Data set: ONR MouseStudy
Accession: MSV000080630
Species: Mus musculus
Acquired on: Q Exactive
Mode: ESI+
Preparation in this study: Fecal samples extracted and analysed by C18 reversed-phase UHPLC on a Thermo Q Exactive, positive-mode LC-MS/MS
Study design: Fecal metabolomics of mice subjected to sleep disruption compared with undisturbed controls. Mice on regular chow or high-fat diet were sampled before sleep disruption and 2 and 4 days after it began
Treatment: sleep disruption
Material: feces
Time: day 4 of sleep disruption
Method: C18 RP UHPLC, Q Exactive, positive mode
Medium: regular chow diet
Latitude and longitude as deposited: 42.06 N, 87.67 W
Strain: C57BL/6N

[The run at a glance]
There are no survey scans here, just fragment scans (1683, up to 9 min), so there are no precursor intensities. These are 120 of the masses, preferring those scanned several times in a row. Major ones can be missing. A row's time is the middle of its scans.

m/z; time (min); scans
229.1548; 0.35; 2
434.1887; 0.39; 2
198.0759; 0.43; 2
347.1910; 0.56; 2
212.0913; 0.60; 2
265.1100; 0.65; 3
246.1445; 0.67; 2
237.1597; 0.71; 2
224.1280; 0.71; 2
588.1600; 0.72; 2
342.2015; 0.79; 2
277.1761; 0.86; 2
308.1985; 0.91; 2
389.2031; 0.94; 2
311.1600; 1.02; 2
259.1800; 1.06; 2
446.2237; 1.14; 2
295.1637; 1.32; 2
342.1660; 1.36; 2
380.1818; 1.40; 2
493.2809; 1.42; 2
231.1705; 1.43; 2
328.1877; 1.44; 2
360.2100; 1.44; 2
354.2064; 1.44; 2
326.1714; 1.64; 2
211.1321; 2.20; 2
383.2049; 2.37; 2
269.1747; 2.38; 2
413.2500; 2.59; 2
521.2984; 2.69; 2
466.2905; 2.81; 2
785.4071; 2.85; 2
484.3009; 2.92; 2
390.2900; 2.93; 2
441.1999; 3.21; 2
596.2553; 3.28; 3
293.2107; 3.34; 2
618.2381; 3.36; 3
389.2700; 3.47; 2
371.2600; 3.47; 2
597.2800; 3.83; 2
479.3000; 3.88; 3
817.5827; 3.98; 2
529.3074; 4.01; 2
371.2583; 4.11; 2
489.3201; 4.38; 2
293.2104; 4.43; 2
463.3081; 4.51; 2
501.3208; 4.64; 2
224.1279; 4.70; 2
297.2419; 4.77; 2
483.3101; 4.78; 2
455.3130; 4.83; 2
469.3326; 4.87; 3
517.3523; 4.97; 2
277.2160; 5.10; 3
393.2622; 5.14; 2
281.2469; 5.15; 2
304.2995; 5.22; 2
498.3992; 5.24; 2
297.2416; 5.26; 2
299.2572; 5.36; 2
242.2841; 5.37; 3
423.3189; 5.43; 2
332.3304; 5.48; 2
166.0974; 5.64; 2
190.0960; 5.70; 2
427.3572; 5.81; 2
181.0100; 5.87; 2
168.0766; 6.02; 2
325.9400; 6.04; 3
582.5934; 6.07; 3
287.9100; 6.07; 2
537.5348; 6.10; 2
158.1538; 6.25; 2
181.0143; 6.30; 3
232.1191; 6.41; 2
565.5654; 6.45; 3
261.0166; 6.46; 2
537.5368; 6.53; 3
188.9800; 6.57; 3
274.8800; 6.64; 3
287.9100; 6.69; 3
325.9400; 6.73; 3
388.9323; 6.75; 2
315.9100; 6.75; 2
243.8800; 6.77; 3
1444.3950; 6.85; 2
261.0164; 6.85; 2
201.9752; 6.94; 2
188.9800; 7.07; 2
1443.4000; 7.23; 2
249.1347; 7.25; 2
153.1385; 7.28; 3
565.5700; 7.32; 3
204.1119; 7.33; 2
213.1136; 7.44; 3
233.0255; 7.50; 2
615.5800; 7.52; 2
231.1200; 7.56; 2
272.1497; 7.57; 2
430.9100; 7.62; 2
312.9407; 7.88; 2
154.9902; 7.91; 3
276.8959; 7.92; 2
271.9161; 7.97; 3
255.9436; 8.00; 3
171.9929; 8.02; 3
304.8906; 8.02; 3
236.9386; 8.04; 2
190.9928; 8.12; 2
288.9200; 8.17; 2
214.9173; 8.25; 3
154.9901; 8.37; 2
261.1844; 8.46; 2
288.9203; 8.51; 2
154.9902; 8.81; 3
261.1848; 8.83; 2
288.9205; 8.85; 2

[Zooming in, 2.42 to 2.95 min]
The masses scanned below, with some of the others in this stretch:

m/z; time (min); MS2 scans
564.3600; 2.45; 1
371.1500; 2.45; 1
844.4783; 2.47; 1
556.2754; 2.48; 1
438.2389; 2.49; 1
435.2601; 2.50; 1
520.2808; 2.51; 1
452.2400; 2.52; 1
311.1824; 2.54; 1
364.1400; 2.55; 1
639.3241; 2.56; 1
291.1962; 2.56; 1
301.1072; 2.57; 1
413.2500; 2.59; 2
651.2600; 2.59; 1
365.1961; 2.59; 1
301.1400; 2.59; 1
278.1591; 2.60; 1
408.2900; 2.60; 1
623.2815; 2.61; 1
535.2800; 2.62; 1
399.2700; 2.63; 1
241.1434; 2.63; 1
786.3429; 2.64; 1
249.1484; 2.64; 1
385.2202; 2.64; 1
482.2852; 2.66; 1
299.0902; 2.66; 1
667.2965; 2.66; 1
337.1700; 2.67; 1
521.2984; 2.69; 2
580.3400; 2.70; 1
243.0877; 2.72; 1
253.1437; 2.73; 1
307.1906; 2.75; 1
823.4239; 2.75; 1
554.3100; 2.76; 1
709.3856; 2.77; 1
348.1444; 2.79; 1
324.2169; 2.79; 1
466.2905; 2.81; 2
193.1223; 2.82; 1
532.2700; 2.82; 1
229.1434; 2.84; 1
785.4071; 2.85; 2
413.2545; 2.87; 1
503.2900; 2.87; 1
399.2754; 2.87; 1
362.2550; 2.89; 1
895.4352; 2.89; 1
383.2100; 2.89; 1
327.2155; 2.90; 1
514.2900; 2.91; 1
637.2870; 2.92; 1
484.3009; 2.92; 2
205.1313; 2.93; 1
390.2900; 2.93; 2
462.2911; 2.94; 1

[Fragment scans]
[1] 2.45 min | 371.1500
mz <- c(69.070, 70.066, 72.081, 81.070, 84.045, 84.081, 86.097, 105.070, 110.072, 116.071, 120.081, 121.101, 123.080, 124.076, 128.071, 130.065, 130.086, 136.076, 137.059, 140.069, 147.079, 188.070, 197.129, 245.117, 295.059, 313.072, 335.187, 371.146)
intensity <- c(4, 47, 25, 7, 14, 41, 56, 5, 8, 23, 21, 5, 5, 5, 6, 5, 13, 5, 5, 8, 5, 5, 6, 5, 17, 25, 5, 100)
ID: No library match. Candidate ion formulas, none certain: C22H19N4O2+ 0.19. Small ions: 136.076 C8H10NO+, 130.065 C9H8N+, 124.076 C7H10NO+, 121.101 C9H13+, 120.081 C8H10N+, 116.071 C5H10NO2+, 105.070 C8H9+, 86.097 C5H12N+, 84.081 C5H10N+, 84.045 C4H6NO+, 81.070 C6H9+, 72.081 C4H10N+, 70.066 C4H8N+, 69.070 C5H9+. Commonly read as 120.081 (phenylalanine immonium), 86.097 (leucine or isoleucine immonium), 84.081 (lysine or pipecolate immonium), though other structures fit.

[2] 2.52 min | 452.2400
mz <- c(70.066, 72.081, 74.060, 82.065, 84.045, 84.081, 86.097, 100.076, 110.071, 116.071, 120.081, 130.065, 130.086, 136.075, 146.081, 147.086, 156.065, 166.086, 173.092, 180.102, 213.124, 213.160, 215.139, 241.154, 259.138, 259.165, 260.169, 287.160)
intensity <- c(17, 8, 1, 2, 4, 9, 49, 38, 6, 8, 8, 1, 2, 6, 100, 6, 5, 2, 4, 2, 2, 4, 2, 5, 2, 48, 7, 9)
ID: C22H34N3O7+; most likely C22H33N3O7 as [M+H]+. No structure assigned. Confidence 0.89.
Assigned peaks:
m/z 287.160 C13H23N2O5+
m/z 259.165 C12H23N2O4+
m/z 241.154 C12H21N2O3+
m/z 213.160 C11H21N2O2+
m/z 156.065 C7H10NO3+
m/z 146.081 C6H12NO3+
m/z 136.075 C8H10NO+
m/z 120.081 C8H10N+
m/z 116.071 C5H10NO2+
m/z 110.071 C5H8N3+
m/z 100.076 C5H10NO+
m/z 86.097 C5H12N+
m/z 84.081 C5H10N+
m/z 72.081 C4H10N+
m/z 70.066 C4H8N+

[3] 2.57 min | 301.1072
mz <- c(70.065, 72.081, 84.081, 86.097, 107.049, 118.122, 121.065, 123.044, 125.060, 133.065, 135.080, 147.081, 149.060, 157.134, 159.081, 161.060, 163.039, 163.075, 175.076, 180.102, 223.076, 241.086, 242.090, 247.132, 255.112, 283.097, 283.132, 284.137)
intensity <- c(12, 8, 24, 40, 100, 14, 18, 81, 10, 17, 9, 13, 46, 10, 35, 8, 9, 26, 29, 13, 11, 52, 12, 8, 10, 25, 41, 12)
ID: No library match. Formula: undetermined. Losses from the precursor: H2O to 283.097, C2H4O2 to 241.086. Small ions: 157.134 C8H17N2O+, 118.122 C6H16NO+, 86.097 C5H12N+, 84.081 C5H10N+, 72.081 C4H10N+, 70.065 C4H8N+. Commonly read as 86.097 (leucine or isoleucine immonium), 84.081 (lysine or pipecolate immonium), though other structures fit.

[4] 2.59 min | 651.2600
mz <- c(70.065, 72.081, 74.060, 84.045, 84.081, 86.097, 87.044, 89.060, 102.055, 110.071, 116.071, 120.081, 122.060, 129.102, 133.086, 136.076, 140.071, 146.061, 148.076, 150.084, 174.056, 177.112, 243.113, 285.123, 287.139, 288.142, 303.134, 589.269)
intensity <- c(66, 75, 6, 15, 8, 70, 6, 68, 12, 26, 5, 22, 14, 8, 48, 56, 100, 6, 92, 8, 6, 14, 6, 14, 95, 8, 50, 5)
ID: Best ion formula, uncertain: C33H39N4O10+. Confidence 0.54.
Assigned peaks:
m/z 589.269 C32H37N4O7+
m/z 303.134 C16H19N2O4+
m/z 287.139 C16H19N2O3+
m/z 285.123 C16H17N2O3+
m/z 243.113 C14H15N2O2+
m/z 177.112 C8H17O4+
m/z 174.056 C10H8NO2+
m/z 148.076 C9H10NO+
m/z 146.061 C9H8NO+
m/z 140.071 C7H10NO2+
m/z 136.076 C8H10NO+
m/z 133.086 C6H13O3+
m/z 129.102 C6H13N2O+
m/z 122.060 C7H8NO+
m/z 120.081 C8H10N+
m/z 116.071 C5H10NO2+
m/z 110.071 C5H8N3+
m/z 102.055 C4H8NO2+
m/z 89.060 C4H9O2+
m/z 87.044 C4H7O2+
m/z 86.097 C5H12N+
m/z 84.081 C5H10N+
m/z 84.045 C4H6NO+
m/z 74.060 C3H8NO+
m/z 72.081 C4H10N+
m/z 70.065 C4H8N+

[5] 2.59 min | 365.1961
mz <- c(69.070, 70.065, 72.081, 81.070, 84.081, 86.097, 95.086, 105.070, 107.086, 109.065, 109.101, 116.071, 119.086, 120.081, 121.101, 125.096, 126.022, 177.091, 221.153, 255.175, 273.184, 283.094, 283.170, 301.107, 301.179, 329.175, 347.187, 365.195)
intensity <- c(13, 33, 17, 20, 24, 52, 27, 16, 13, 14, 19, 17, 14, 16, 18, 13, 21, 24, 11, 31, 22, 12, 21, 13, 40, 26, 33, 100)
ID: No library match. Candidate ion formulas, none certain: C21H25N4O2+ 0.20. Losses from the precursor: H2O to 347.187, 2 H2O to 329.175, CH2O2 + H2O to 301.179. Small ions: 121.101 C9H13+, 120.081 C8H10N+, 119.086 C9H11+, 116.071 C5H10NO2+, 109.101 C8H13+, 107.086 C8H11+, 105.070 C8H9+, 95.086 C7H11+, 86.097 C5H12N+, 84.081 C5H10N+, 81.070 C6H9+, 72.081 C4H10N+, 70.065 C4H8N+, 69.070 C5H9+. Commonly read as 120.081 (phenylalanine immonium), 86.097 (leucine or isoleucine immonium), 84.081 (lysine or pipecolate immonium), though other structures fit.

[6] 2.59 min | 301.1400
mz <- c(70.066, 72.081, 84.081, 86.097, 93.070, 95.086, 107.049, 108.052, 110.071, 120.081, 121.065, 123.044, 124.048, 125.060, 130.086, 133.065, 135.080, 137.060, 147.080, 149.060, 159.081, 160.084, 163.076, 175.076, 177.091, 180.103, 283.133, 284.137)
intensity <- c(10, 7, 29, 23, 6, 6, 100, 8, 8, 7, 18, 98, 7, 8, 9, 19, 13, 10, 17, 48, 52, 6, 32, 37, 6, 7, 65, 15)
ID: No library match. Formula: undetermined. Small ions: 120.081 C8H10N+, 110.071 C5H8N3+, 95.086 C7H11+, 93.070 C7H9+, 86.097 C5H12N+, 84.081 C5H10N+, 72.081 C4H10N+, 70.066 C4H8N+. Commonly read as 86.097 (leucine or isoleucine immonium), 84.081 (lysine or pipecolate immonium), though other structures fit.

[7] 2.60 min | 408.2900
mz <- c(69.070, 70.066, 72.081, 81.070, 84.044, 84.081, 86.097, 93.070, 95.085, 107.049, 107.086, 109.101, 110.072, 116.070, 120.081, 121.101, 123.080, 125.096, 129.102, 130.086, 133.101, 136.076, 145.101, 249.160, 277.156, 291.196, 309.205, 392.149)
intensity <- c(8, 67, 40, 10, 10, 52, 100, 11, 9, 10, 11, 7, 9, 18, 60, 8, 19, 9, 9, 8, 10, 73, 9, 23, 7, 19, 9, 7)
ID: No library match. Candidate ion formulas, none certain: C27H38NO2+ 0.63. The first would be C27H37NO2 as [M+H]+. If C27H38NO2+: peaks explained: 145.101 C11H13+, 136.076 C8H10NO+, 133.101 C10H13+, 130.086 C6H12NO2+, 125.096 C8H13O+, 123.080 C8H11O+, 121.101 C9H13+, 120.081 C8H10N+, 116.070 C5H10NO2+, 109.101 C8H13+, 107.086 C8H11+, 107.049 C7H7O+, 95.085 C7H11+, 93.070 C7H9+, 86.097 C5H12N+, 84.081 C5H10N+, 84.044 C4H6NO+, 81.070 C6H9+, 72.081 C4H10N+, 70.066 C4H8N+, 69.070 C5H9+.

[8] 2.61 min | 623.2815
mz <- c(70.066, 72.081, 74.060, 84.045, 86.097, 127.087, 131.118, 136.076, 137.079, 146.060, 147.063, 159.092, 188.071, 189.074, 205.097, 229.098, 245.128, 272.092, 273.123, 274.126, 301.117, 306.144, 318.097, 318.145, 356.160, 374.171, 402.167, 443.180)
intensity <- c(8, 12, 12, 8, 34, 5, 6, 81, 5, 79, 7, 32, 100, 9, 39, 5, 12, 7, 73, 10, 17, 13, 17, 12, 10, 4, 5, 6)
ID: Best ion formula, uncertain: C31H39N6O8+. Confidence 0.76.
Assigned peaks:
m/z 443.180 C23H27N2O7+
m/z 402.167 C20H24N3O6+
m/z 356.160 C19H22N3O4+
m/z 318.145 C16H20N3O4+
m/z 306.144 C15H20N3O4+
m/z 301.117 C16H17N2O4+
m/z 273.123 C15H17N2O3+
m/z 245.128 C14H17N2O2+
m/z 229.098 C13H13N2O2+
m/z 205.097 C11H13N2O2+
m/z 188.071 C11H10NO2+
m/z 159.092 C10H11N2+
m/z 146.060 C9H8NO+
m/z 136.076 C8H10NO+
m/z 131.118 C6H15N2O+
m/z 127.087 C6H11N2O+
m/z 86.097 C5H12N+
m/z 84.045 C4H6NO+
m/z 74.060 C3H8NO+
m/z 72.081 C4H10N+
m/z 70.066 C4H8N+

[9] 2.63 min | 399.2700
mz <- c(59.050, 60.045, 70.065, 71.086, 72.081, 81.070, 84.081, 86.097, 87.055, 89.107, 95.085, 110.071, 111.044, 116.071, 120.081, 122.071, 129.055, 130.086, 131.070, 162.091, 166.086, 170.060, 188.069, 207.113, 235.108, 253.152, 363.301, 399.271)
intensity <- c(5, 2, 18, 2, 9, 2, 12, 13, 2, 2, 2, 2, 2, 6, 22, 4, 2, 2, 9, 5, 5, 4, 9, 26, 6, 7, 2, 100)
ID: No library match. Formula: undetermined. Small ions: 122.071 C6H8N3+, 120.081 C8H10N+, 116.071 C5H10NO2+, 95.085 C7H11+, 89.107 C4H13N2+, 87.055 C3H7N2O+, 86.097 C5H12N+, 84.081 C5H10N+, 81.070 C6H9+, 72.081 C4H10N+, 71.086 C5H11+, 70.065 C4H8N+, 60.045 C2H6NO+, 59.050 C3H7O+. Commonly read as 120.081 (phenylalanine immonium), 86.097 (leucine or isoleucine immonium), 84.081 (lysine or pipecolate immonium), though other structures fit.

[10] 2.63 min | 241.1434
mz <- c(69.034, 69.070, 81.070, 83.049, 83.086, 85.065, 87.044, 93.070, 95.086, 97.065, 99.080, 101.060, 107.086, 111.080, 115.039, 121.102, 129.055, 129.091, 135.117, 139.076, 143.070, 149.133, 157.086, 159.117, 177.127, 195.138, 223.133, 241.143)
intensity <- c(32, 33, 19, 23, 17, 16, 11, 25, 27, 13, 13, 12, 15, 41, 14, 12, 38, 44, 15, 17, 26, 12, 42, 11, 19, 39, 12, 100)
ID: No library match. Formula: undetermined. Losses from the precursor: H2O to 223.133, CH2O2 to 195.138, CH2O2 + H2O to 177.127, C6H10O4 to 95.086. Small ions: 149.133 C11H17+, 135.117 C10H15+, 121.102 C9H13+, 115.039 C5H7O3+, 107.086 C8H11+, 95.086 C7H11+, 93.070 C7H9+, 87.044 C4H7O2+, 83.086 C6H11+, 81.070 C6H9+, 69.070 C5H9+, 69.034 C4H5O+.

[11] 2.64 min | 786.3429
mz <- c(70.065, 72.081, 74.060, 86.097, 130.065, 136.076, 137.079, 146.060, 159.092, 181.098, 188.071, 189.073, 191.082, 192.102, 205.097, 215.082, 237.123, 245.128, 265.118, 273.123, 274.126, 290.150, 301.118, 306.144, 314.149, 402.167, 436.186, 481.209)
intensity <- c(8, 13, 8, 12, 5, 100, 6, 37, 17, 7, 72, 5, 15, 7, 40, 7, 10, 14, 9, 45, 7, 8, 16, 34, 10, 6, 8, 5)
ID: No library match. Formula: undetermined. Small ions: 159.092 C10H11N2+, 130.065 C9H8N+, 86.097 C5H12N+, 74.060 C3H8NO+, 72.081 C4H10N+, 70.065 C4H8N+. Commonly read as 159.092 (tryptophan immonium), though other structures fit.

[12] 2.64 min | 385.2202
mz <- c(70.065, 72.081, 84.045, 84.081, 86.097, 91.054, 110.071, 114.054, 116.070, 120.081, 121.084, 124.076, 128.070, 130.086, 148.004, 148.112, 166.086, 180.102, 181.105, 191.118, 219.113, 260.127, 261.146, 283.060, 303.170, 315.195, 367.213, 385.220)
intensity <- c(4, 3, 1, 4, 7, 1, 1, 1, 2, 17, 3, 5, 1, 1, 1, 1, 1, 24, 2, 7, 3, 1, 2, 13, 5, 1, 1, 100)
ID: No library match. Formula: undetermined. Small ions: 120.081 C8H10N+, 116.070 C5H10NO2+, 86.097 C5H12N+, 84.081 C5H10N+, 72.081 C4H10N+, 70.065 C4H8N+. Commonly read as 120.081 (phenylalanine immonium), 86.097 (leucine or isoleucine immonium), 84.081 (lysine or pipecolate immonium), though other structures fit.

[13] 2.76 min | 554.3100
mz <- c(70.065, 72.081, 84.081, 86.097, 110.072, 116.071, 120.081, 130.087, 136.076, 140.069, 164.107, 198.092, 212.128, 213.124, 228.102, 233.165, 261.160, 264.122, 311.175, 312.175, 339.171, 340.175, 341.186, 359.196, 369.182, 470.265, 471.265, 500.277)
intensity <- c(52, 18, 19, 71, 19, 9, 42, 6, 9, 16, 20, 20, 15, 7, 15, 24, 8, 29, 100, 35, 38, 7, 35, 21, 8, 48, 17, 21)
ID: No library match. Formula: undetermined. Losses from the precursor: 3 H2O to 500.277. Small ions: 136.076 C8H10NO+, 130.087 C6H12NO2+, 120.081 C8H10N+, 116.071 C5H10NO2+, 86.097 C5H12N+, 84.081 C5H10N+, 72.081 C4H10N+, 70.065 C4H8N+. Commonly read as 120.081 (phenylalanine immonium), 86.097 (leucine or isoleucine immonium), 84.081 (lysine or pipecolate immonium), though other structures fit.

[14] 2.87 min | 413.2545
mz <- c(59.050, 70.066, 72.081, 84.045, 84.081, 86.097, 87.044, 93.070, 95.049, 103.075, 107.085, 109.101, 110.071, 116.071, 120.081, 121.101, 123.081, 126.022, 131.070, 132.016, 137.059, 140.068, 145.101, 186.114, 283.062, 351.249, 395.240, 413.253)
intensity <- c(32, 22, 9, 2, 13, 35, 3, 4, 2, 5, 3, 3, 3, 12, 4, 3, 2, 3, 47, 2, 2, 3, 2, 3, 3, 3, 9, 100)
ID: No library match. Candidate ion formulas, none certain: C23H33N4O3+ 0.23. Small ions: 145.101 C11H13+, 121.101 C9H13+, 120.081 C8H10N+, 116.071 C5H10NO2+, 109.101 C8H13+, 107.085 C8H11+, 93.070 C7H9+, 87.044 C4H7O2+, 86.097 C5H12N+, 84.081 C5H10N+, 72.081 C4H10N+, 70.066 C4H8N+, 59.050 C3H7O+. Commonly read as 86.097 (leucine or isoleucine immonium), 84.081 (lysine or pipecolate immonium), 70.066 (proline immonium), though other structures fit.

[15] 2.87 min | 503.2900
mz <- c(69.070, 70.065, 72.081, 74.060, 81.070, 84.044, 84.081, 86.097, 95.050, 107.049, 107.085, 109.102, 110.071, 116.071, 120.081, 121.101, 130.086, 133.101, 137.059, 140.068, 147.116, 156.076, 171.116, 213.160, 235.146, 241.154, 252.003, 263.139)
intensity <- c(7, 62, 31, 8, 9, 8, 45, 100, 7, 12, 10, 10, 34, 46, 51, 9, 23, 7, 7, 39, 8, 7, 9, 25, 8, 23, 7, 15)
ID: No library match. Formula: undetermined. Small ions: 156.076 C6H10N3O2+, 147.116 C11H15+, 133.101 C10H13+, 121.101 C9H13+, 120.081 C8H10N+, 116.071 C5H10NO2+, 109.102 C8H13+, 107.085 C8H11+, 95.050 C6H7O+, 86.097 C5H12N+, 84.081 C5H10N+, 84.044 C4H6NO+, 81.070 C6H9+, 74.060 C3H8NO+, 72.081 C4H10N+, 70.065 C4H8N+, 69.070 C5H9+. Commonly read as 120.081 (phenylalanine immonium), 86.097 (leucine or isoleucine immonium), 84.081 (lysine or pipecolate immonium), though other structures fit.

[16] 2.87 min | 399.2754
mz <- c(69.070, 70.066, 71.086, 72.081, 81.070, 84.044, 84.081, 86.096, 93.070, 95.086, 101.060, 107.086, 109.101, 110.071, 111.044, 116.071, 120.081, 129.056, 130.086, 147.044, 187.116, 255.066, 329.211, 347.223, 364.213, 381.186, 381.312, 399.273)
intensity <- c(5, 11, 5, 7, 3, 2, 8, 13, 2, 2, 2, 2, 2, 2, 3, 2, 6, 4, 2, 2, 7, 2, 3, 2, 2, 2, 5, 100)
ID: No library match. Formula: undetermined. Small ions: 129.056 C6H9O3+, 120.081 C8H10N+, 116.071 C5H10NO2+, 111.044 C6H7O2+, 109.101 C8H13+, 107.086 C8H11+, 95.086 C7H11+, 93.070 C7H9+, 86.096 C5H12N+, 84.081 C5H10N+, 84.044 C4H6NO+, 81.070 C6H9+, 72.081 C4H10N+, 71.086 C5H11+, 70.066 C4H8N+, 69.070 C5H9+. Commonly read as 120.081 (phenylalanine immonium), 86.096 (leucine or isoleucine immonium), 84.081 (lysine or pipecolate immonium), though other structures fit.

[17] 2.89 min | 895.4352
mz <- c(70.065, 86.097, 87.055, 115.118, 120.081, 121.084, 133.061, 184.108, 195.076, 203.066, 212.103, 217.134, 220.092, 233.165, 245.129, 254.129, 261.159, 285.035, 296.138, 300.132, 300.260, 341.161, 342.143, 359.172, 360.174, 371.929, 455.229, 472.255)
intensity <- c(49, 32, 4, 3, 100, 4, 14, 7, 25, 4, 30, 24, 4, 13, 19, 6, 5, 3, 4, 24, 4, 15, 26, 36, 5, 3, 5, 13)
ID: C42H59N10O12+; most likely C42H58N10O12 as [M+H]+. No structure assigned. Confidence 0.80.
Assigned peaks:
m/z 254.129 C15H16N3O+
m/z 245.129 C14H17N2O2+
m/z 233.165 C14H21N2O+
m/z 217.134 C13H17N2O+
m/z 212.103 C9H14N3O3+
m/z 195.076 C9H11N2O3+
m/z 184.108 C8H14N3O2+
m/z 133.061 C4H9N2O3+
m/z 120.081 C8H10N+
m/z 87.055 C3H7N2O+
m/z 86.097 C5H12N+
m/z 70.065 C4H8N+

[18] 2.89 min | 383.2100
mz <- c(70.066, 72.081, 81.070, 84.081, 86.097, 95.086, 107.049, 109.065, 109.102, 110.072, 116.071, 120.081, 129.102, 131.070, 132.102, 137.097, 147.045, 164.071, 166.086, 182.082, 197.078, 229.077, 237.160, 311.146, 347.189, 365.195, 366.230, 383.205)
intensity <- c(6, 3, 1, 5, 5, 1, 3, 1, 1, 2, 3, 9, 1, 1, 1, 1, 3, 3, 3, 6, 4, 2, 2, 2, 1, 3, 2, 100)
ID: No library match. Formula: undetermined. Small ions: 137.097 C9H13O+, 120.081 C8H10N+, 116.071 C5H10NO2+, 109.102 C8H13+, 95.086 C7H11+, 86.097 C5H12N+, 84.081 C5H10N+, 81.070 C6H9+, 72.081 C4H10N+, 70.066 C4H8N+. Commonly read as 120.081 (phenylalanine immonium), 86.097 (leucine or isoleucine immonium), 84.081 (lysine or pipecolate immonium), though other structures fit.

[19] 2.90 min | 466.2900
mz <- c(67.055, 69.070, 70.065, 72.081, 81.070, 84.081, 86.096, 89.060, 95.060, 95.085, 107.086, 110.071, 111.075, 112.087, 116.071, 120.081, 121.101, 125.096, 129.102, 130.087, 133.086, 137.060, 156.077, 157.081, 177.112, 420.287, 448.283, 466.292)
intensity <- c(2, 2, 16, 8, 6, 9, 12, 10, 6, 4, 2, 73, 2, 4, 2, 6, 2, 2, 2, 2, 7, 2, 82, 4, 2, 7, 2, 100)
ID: Best ion formula, uncertain: C24H40N3O6+. Confidence 0.53.
Assigned peaks:
m/z 466.292 precursor
m/z 420.287 C23H38N3O4+
m/z 156.077 C6H10N3O2+
m/z 120.081 C8H10N+
m/z 112.087 C5H10N3+
m/z 110.071 C5H8N3+
m/z 95.085 C7H11+
m/z 95.060 C5H7N2+
m/z 86.096 C5H12N+
m/z 84.081 C5H10N+
m/z 81.070 C6H9+
m/z 72.081 C4H10N+
m/z 70.065 C4H8N+

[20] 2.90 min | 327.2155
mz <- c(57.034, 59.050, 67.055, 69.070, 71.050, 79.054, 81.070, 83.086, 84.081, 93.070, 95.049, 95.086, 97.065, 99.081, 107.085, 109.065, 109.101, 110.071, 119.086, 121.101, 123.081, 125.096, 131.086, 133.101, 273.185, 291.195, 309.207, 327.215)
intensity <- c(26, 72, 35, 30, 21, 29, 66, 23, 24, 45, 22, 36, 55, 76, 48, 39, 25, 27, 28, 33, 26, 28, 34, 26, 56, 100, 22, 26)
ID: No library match. Formula: undetermined. Losses from the precursor: 2 H2O to 291.195, 3 H2O to 273.185. Small ions: 133.101 C10H13+, 131.086 C10H11+, 121.101 C9H13+, 119.086 C9H11+, 109.101 C8H13+, 107.085 C8H11+, 95.086 C7H11+, 93.070 C7H9+, 84.081 C5H10N+, 83.086 C6H11+, 81.070 C6H9+, 79.054 C6H7+, 71.050 C4H7O+, 69.070 C5H9+, 67.055 C5H7+, 59.050 C3H7O+, 57.034 C3H5O+. Commonly read as 84.081 (lysine or pipecolate immonium), though other structures fit.

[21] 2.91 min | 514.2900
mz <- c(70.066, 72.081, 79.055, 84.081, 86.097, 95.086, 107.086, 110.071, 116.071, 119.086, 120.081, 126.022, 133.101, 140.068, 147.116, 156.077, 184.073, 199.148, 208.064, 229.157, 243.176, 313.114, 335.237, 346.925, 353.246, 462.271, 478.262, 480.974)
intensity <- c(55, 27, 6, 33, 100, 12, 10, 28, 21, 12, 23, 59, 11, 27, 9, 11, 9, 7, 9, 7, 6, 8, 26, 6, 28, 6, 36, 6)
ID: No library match. Formula: undetermined. Small ions: 147.116 C11H15+, 133.101 C10H13+, 120.081 C8H10N+, 119.086 C9H11+, 116.071 C5H10NO2+, 107.086 C8H11+, 95.086 C7H11+, 86.097 C5H12N+, 84.081 C5H10N+, 79.055 C6H7+, 72.081 C4H10N+, 70.066 C4H8N+. Commonly read as 120.081 (phenylalanine immonium), 84.081 (lysine or pipecolate immonium), 70.066 (proline immonium), though other structures fit.

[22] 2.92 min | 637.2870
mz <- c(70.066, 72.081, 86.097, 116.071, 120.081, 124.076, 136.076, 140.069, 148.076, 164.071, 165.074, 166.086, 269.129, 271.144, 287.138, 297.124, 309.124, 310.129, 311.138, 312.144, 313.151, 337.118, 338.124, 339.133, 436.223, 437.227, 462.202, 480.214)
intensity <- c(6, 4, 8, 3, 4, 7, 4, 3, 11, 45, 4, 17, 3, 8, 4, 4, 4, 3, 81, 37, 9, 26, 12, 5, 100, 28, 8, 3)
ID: C33H41N4O9+; most likely C33H40N4O9 as [M+H]+. No structure assigned. Confidence 0.77.
Assigned peaks:
m/z 462.202 C26H28N3O5+
m/z 436.223 C25H30N3O4+
m/z 339.133 C19H19N2O4+
m/z 337.118 C19H17N2O4+
m/z 311.138 C18H19N2O3+
m/z 309.124 C18H17N2O3+
m/z 297.124 C17H17N2O3+
m/z 287.138 C16H19N2O3+
m/z 271.144 C16H19N2O2+
m/z 166.086 C9H12NO2+
m/z 164.071 C9H10NO2+
m/z 148.076 C9H10NO+
m/z 124.076 C7H10NO+
m/z 86.097 C5H12N+
m/z 72.081 C4H10N+
m/z 70.066 C4H8N+

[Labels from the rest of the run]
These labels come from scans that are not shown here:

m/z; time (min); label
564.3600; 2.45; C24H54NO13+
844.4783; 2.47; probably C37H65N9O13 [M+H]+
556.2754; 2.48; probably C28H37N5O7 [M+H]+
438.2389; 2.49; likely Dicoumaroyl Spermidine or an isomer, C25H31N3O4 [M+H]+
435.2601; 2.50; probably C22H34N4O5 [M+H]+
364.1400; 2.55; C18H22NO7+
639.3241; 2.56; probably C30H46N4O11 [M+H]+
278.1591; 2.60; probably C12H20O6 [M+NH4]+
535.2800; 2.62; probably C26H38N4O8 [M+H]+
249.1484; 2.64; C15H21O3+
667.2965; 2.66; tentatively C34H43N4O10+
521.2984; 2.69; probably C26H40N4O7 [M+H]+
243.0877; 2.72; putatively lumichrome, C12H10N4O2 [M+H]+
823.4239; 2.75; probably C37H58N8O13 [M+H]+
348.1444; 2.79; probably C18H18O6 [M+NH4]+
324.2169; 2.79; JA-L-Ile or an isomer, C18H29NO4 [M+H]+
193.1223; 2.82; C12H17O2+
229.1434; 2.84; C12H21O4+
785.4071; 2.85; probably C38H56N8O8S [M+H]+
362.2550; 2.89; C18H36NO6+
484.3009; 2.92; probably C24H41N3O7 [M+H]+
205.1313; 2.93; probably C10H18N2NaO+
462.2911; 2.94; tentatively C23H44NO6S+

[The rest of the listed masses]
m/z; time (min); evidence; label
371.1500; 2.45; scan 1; unassigned
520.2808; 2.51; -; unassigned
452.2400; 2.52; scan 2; probably C22H33N3O7 [M+H]+
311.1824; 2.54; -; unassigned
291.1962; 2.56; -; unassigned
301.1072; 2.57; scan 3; unassigned
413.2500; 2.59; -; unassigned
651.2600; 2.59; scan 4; tentatively C33H39N4O10+
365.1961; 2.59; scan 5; unassigned
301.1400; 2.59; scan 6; unassigned
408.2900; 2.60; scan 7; unassigned
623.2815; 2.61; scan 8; tentatively C31H39N6O8+
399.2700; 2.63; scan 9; unassigned
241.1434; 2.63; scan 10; unassigned
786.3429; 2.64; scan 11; unassigned
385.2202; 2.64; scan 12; unassigned
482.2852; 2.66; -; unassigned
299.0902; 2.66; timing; probably [M+K]+ of the molecule that gives 278.1591 (C12H20O6)
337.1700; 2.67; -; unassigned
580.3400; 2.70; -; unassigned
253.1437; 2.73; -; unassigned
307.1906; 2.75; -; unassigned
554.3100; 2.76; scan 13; unassigned
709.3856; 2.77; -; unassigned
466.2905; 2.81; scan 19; tentatively C24H40N3O6+
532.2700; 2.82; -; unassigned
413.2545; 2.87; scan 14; unassigned
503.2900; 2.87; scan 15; unassigned
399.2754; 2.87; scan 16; unassigned
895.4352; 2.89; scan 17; probably C42H58N10O12 [M+H]+
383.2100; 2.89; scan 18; unassigned
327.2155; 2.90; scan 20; unassigned
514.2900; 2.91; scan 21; unassigned
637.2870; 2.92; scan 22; probably C33H40N4O9 [M+H]+
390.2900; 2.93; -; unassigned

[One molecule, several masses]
- At 2.60 min, 2 masses probably come from one molecule, C12H20O6: 278.1591 [M+NH4]+ and 299.0902 [M+K]+.